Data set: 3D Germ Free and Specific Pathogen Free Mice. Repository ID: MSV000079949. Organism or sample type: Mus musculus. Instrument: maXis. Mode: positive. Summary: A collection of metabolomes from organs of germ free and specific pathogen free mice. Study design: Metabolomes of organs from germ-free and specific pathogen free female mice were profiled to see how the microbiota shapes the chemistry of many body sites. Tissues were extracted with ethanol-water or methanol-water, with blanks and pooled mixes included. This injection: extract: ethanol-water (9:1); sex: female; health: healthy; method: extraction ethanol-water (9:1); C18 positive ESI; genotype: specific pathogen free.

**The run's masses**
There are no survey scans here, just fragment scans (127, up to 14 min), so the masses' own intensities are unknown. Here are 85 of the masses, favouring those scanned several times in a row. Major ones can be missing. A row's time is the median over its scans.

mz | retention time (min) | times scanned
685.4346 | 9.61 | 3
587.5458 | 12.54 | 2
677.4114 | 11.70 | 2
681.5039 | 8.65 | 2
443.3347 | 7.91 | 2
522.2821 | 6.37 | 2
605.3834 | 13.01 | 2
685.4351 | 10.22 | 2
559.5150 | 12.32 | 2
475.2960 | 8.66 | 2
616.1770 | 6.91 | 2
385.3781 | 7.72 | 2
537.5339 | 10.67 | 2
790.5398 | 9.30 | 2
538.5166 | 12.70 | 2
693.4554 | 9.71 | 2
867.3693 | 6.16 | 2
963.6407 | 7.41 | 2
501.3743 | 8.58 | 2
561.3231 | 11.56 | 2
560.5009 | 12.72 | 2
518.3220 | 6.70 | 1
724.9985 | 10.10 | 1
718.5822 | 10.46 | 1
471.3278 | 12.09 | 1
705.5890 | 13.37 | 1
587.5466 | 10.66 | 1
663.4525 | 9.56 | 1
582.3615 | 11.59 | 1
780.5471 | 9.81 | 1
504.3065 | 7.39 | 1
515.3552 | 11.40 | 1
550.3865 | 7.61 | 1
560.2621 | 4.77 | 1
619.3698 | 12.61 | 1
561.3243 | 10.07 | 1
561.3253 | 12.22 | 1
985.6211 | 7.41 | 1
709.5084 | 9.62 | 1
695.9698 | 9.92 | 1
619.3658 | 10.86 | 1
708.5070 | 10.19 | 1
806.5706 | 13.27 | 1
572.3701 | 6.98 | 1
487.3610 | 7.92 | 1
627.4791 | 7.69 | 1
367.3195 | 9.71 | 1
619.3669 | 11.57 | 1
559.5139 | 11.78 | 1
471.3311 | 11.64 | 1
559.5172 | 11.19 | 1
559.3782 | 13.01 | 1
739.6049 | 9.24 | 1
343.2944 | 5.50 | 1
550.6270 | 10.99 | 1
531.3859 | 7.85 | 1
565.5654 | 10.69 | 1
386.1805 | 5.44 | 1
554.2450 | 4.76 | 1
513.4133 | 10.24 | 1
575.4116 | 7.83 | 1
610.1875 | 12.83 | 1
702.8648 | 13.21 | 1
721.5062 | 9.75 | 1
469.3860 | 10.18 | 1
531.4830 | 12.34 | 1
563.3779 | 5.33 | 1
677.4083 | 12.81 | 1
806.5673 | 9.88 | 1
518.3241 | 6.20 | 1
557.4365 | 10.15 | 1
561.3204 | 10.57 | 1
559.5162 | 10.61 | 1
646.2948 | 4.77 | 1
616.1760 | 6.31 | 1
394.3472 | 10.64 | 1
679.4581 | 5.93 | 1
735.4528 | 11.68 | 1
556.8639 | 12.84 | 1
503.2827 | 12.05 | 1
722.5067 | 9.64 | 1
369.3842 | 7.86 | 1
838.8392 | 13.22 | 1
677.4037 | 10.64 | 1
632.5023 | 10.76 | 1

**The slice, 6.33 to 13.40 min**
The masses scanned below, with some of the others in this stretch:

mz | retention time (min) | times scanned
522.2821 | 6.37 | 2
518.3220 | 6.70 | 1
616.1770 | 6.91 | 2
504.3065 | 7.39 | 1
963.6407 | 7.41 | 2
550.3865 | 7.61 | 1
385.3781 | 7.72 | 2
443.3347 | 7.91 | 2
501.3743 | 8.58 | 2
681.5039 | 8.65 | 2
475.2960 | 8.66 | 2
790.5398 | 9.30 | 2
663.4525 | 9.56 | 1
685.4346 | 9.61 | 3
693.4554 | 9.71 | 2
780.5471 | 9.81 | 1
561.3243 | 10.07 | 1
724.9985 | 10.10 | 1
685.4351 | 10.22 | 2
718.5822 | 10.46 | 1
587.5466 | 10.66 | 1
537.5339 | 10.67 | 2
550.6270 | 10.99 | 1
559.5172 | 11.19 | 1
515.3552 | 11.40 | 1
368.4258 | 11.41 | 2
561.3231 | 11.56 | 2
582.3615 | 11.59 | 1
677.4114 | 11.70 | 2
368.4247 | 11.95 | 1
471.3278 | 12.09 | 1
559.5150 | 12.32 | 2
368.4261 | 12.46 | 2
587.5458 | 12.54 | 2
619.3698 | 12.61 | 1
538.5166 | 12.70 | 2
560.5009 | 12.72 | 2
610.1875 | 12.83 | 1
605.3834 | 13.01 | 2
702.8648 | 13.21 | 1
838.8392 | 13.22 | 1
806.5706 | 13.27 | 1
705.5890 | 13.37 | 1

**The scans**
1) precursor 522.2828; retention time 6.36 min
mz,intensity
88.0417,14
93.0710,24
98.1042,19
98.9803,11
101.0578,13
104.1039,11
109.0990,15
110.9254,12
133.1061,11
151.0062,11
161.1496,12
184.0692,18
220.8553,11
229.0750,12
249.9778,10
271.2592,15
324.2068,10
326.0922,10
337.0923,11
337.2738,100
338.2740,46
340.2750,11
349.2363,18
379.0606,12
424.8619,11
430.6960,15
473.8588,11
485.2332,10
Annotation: Tentative composition C24H45NO9P+.

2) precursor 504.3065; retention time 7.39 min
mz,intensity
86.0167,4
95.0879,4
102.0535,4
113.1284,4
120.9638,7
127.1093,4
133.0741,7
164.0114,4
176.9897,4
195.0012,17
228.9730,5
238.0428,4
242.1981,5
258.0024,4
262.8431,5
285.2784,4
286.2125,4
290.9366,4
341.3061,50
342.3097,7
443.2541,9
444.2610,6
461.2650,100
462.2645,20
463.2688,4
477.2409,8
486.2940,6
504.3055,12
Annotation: [M+Na]+ of C23H48NO7P. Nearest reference: LPE 18:0; the fit is partial.
Annotated peaks:
- 504.3055 C23H48NNaO7P+ precursor
- 461.2650 C21H43NaO7P+
- 443.2541 C21H41NaO6P+
- 341.3061 C21H41O3+

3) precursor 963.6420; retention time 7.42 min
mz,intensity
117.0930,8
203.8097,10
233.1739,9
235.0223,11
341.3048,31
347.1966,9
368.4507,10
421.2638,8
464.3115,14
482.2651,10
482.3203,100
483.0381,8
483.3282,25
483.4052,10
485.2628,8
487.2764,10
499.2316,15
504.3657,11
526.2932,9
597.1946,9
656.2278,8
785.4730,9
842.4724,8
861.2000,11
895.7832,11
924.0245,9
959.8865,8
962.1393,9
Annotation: Comes out with scan 2, and the two masses fit one molecule, C23H48NO7P, as [M+Na]+ there and [2M+H]+ here. The ion is then C46H97N2O14P2+.
Annotated peaks:
- 785.4730 C33H75N2O14P2+
- 464.3115 C23H47NO6P+
- 341.3048 C21H41O3+
- 233.1739 C12H25O4+

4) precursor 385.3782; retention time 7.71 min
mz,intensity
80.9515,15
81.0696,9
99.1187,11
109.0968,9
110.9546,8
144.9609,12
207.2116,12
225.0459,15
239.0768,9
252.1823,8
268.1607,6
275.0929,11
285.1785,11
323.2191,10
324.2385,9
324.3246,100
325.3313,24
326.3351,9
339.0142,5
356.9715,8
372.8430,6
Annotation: Tentative composition C23H49N2O2+. A better scan would help confirm this.
Structure candidates for C23H48N2O2 [M+H]+, most likely first:
- N,N-dimethyl-3-(octadecanoylamino)propan-1-amine oxide, CCCCCCCCCCCCCCCCCC(=O)NCCC[N+](C)(C)[O-]: 13%
- something else: 87%
Annotated peaks:
- 324.3246 C21H42NO+
- 207.2116 C15H27+
- 81.0696 C6H9+

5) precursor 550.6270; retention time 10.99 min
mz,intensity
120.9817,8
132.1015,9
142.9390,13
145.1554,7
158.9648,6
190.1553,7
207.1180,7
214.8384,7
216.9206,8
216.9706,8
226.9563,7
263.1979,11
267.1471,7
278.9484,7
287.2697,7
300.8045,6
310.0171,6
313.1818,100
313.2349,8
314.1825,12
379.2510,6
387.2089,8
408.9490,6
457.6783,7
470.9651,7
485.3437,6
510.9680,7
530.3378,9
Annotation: Tentative composition C38H80N+. A better scan would help confirm this. Much of the strong signal is not assigned to this ion.

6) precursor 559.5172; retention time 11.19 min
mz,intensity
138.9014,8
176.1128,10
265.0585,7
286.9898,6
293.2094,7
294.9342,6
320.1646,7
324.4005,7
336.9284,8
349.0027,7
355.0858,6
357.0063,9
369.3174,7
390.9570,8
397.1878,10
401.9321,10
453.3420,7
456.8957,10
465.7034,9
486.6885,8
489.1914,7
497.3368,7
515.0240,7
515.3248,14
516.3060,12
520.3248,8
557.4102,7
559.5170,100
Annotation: Tentative composition C34H68N2NaO2+. This ion alone may not settle the call.

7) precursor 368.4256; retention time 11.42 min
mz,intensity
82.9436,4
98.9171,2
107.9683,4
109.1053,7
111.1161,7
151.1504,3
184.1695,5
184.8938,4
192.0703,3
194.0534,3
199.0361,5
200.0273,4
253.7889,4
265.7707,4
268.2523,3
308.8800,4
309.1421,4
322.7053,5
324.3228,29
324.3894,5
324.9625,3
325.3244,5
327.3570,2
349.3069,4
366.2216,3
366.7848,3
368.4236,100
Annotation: Tentative composition C25H54N+. A better scan would help confirm this.

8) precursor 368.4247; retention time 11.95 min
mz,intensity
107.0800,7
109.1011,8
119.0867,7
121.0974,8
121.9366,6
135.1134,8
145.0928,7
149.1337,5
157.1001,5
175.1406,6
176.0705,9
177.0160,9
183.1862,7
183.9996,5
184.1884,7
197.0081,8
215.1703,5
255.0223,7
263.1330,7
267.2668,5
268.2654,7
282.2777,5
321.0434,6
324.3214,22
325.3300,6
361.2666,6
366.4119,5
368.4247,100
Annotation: Tentative composition C25H54N+.

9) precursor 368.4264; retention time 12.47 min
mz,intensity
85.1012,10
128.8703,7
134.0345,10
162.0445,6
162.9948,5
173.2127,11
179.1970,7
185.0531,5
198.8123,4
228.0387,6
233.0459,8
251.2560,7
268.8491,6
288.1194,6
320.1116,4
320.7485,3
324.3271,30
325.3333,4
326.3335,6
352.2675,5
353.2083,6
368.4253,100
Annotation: Tentative composition C25H54N+. A better scan would help confirm this.

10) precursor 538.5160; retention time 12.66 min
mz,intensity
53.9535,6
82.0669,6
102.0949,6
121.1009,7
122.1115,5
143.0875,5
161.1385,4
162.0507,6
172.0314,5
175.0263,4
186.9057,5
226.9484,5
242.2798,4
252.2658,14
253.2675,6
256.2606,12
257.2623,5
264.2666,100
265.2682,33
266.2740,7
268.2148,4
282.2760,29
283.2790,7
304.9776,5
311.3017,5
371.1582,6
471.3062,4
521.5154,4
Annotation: The ion is C34H68NO3+. A better scan would help confirm this.

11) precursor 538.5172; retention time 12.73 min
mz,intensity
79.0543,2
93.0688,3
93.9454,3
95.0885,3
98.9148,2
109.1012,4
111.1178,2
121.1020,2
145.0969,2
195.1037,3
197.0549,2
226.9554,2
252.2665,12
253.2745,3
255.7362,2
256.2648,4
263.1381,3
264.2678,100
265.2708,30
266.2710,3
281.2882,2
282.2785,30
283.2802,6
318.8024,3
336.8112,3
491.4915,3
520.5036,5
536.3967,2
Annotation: The fragments point to ceramide: Cer 18:1;O2/16:0, C34H67NO3, [M+H]+.
Annotated peaks:
- 282.2785 C18H36NO+
- 264.2678 C18H34N+
- 256.2648 C16H34NO+

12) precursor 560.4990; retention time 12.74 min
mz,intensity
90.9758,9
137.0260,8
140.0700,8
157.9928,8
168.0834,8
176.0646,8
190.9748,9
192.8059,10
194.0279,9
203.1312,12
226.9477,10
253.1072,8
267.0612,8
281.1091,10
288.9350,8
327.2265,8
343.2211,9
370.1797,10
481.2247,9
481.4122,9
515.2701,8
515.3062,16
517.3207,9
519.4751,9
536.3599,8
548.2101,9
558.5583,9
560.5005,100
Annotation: Elutes with scan 11, and together they fit one molecule, C34H67NO3, as [M+H]+ there and [M+Na]+ here. So this ion is probably C34H67NNaO3+.

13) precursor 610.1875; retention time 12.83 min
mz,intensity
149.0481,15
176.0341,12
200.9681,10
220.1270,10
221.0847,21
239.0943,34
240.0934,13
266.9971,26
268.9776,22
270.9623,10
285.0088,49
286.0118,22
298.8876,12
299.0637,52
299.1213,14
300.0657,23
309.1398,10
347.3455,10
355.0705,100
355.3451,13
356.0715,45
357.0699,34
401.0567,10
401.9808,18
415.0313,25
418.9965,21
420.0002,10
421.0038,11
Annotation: Likely siloxane background ion. A better scan would help confirm this.

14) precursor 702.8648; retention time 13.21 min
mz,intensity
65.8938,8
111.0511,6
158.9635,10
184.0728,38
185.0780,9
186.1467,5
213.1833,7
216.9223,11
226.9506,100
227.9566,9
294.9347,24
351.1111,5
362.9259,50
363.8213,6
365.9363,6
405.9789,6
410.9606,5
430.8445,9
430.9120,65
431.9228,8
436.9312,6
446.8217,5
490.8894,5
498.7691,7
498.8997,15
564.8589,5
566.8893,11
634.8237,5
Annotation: Likely salt cluster ion.

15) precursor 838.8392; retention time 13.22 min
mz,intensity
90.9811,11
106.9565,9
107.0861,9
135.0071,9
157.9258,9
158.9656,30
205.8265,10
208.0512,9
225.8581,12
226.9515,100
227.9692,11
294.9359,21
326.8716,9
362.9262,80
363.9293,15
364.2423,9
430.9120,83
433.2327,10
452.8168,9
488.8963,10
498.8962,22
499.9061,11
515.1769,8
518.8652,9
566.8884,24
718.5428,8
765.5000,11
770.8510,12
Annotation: Likely salt cluster ion. A better scan would help confirm this.

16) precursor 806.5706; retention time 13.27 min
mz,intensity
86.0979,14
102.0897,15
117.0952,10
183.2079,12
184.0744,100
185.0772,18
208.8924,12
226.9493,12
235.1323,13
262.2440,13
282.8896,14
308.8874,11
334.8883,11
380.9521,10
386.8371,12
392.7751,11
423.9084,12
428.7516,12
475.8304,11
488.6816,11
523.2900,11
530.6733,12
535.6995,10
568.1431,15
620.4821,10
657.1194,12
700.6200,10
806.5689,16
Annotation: [M+H]+ of PC 38:6, C46H80NO8P (rule-based lipid annotation).
Annotated peaks:
- 806.5689 C46H81NO8P+ precursor
- 620.4821 C37H67NO4P+
- 235.1323 C14H19O3+
- 184.0744 C5H15NO4P+

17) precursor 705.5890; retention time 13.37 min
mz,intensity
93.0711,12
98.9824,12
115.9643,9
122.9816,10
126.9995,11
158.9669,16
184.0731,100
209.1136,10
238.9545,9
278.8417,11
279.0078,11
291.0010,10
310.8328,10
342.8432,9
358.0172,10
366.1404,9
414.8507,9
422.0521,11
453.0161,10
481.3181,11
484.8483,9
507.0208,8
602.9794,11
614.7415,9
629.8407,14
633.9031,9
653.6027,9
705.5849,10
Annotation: SM 34:0;O2, C39H81N2O6P, [M+H]+; sphingomyelin by its class-specific fragments.
Annotated peaks:
- 705.5849 C39H82N2O6P+ precursor
- 184.0731 C5H15NO4P+

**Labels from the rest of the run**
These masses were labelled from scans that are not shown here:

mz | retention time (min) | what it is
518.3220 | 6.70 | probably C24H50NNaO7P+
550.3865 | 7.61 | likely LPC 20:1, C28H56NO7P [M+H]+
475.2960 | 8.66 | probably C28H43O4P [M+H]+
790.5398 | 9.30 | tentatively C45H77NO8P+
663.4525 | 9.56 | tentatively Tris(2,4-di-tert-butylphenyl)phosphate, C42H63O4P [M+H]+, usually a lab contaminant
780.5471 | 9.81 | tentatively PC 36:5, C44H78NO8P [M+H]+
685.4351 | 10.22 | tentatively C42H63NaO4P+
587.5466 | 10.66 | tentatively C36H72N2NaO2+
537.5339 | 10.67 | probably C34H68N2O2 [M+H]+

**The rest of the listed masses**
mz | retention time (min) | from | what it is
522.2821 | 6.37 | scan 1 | tentatively C24H45NO9P+
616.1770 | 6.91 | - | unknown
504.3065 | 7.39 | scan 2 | tentatively LPE 18:0 or an isomer, C23H48NO7P [M+Na]+
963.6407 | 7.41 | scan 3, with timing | probably [2M+H]+ of the molecule that gives 504.3065 (tentatively LPE 18:0 or an isomer)
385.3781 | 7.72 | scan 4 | tentatively C23H49N2O2+
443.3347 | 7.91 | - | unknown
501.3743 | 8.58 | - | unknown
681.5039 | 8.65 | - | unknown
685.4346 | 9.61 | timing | probably [M+Na]+ of the molecule that gives 663.4525 (tentatively Tris(2,4-di-tert-butylphenyl)phosphate), usually a lab contaminant
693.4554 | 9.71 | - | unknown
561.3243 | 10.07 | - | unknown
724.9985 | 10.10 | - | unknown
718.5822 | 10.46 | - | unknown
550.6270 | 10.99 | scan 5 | tentatively C38H80N+ (the spectrum may be mixed)
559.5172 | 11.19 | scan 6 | tentatively C34H68N2NaO2+
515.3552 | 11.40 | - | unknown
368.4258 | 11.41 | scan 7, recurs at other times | tentatively C25H54N+ (perhaps background, or a peak's tail)
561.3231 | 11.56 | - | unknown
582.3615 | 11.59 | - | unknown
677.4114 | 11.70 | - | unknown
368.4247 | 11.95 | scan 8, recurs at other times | tentatively C25H54N+ (perhaps background, or a peak's tail)
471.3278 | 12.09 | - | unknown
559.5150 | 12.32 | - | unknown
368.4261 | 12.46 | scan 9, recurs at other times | tentatively C25H54N+ (perhaps background, or a peak's tail)
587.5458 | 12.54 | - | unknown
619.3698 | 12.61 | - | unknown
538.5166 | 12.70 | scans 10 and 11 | Cer 18:1;O2/16:0, C34H67NO3 [M+H]+
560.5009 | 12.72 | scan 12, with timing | probably [M+Na]+ of the molecule that gives 538.5166 (Cer 18:1;O2/16:0)
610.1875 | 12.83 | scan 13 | probably a siloxane background ion
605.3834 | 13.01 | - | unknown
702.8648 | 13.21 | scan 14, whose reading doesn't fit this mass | unknown
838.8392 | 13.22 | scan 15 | probably a salt cluster ion
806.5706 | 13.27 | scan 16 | PC 38:6, C46H80NO8P [M+H]+
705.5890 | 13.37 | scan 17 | SM 34:0;O2, C39H81N2O6P [M+H]+

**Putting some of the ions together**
- At 7.39 min, 2 masses probably come from one molecule, tentatively LPE 18:0 or an isomer (C23H48NO7P): 504.3065 [M+Na]+ and 963.6407 [2M+H]+.
- At 9.56 min, 2 masses probably come from one molecule, tentatively Tris(2,4-di-tert-butylphenyl)phosphate (C42H63O4P), usually a lab contaminant: 663.4525 [M+H]+ and 685.4346 [M+Na]+.
- At 12.70 min, 2 masses probably come from one molecule, Cer 18:1;O2/16:0 (C34H67NO3): 538.5166 [M+H]+ and 560.5009 [M+Na]+.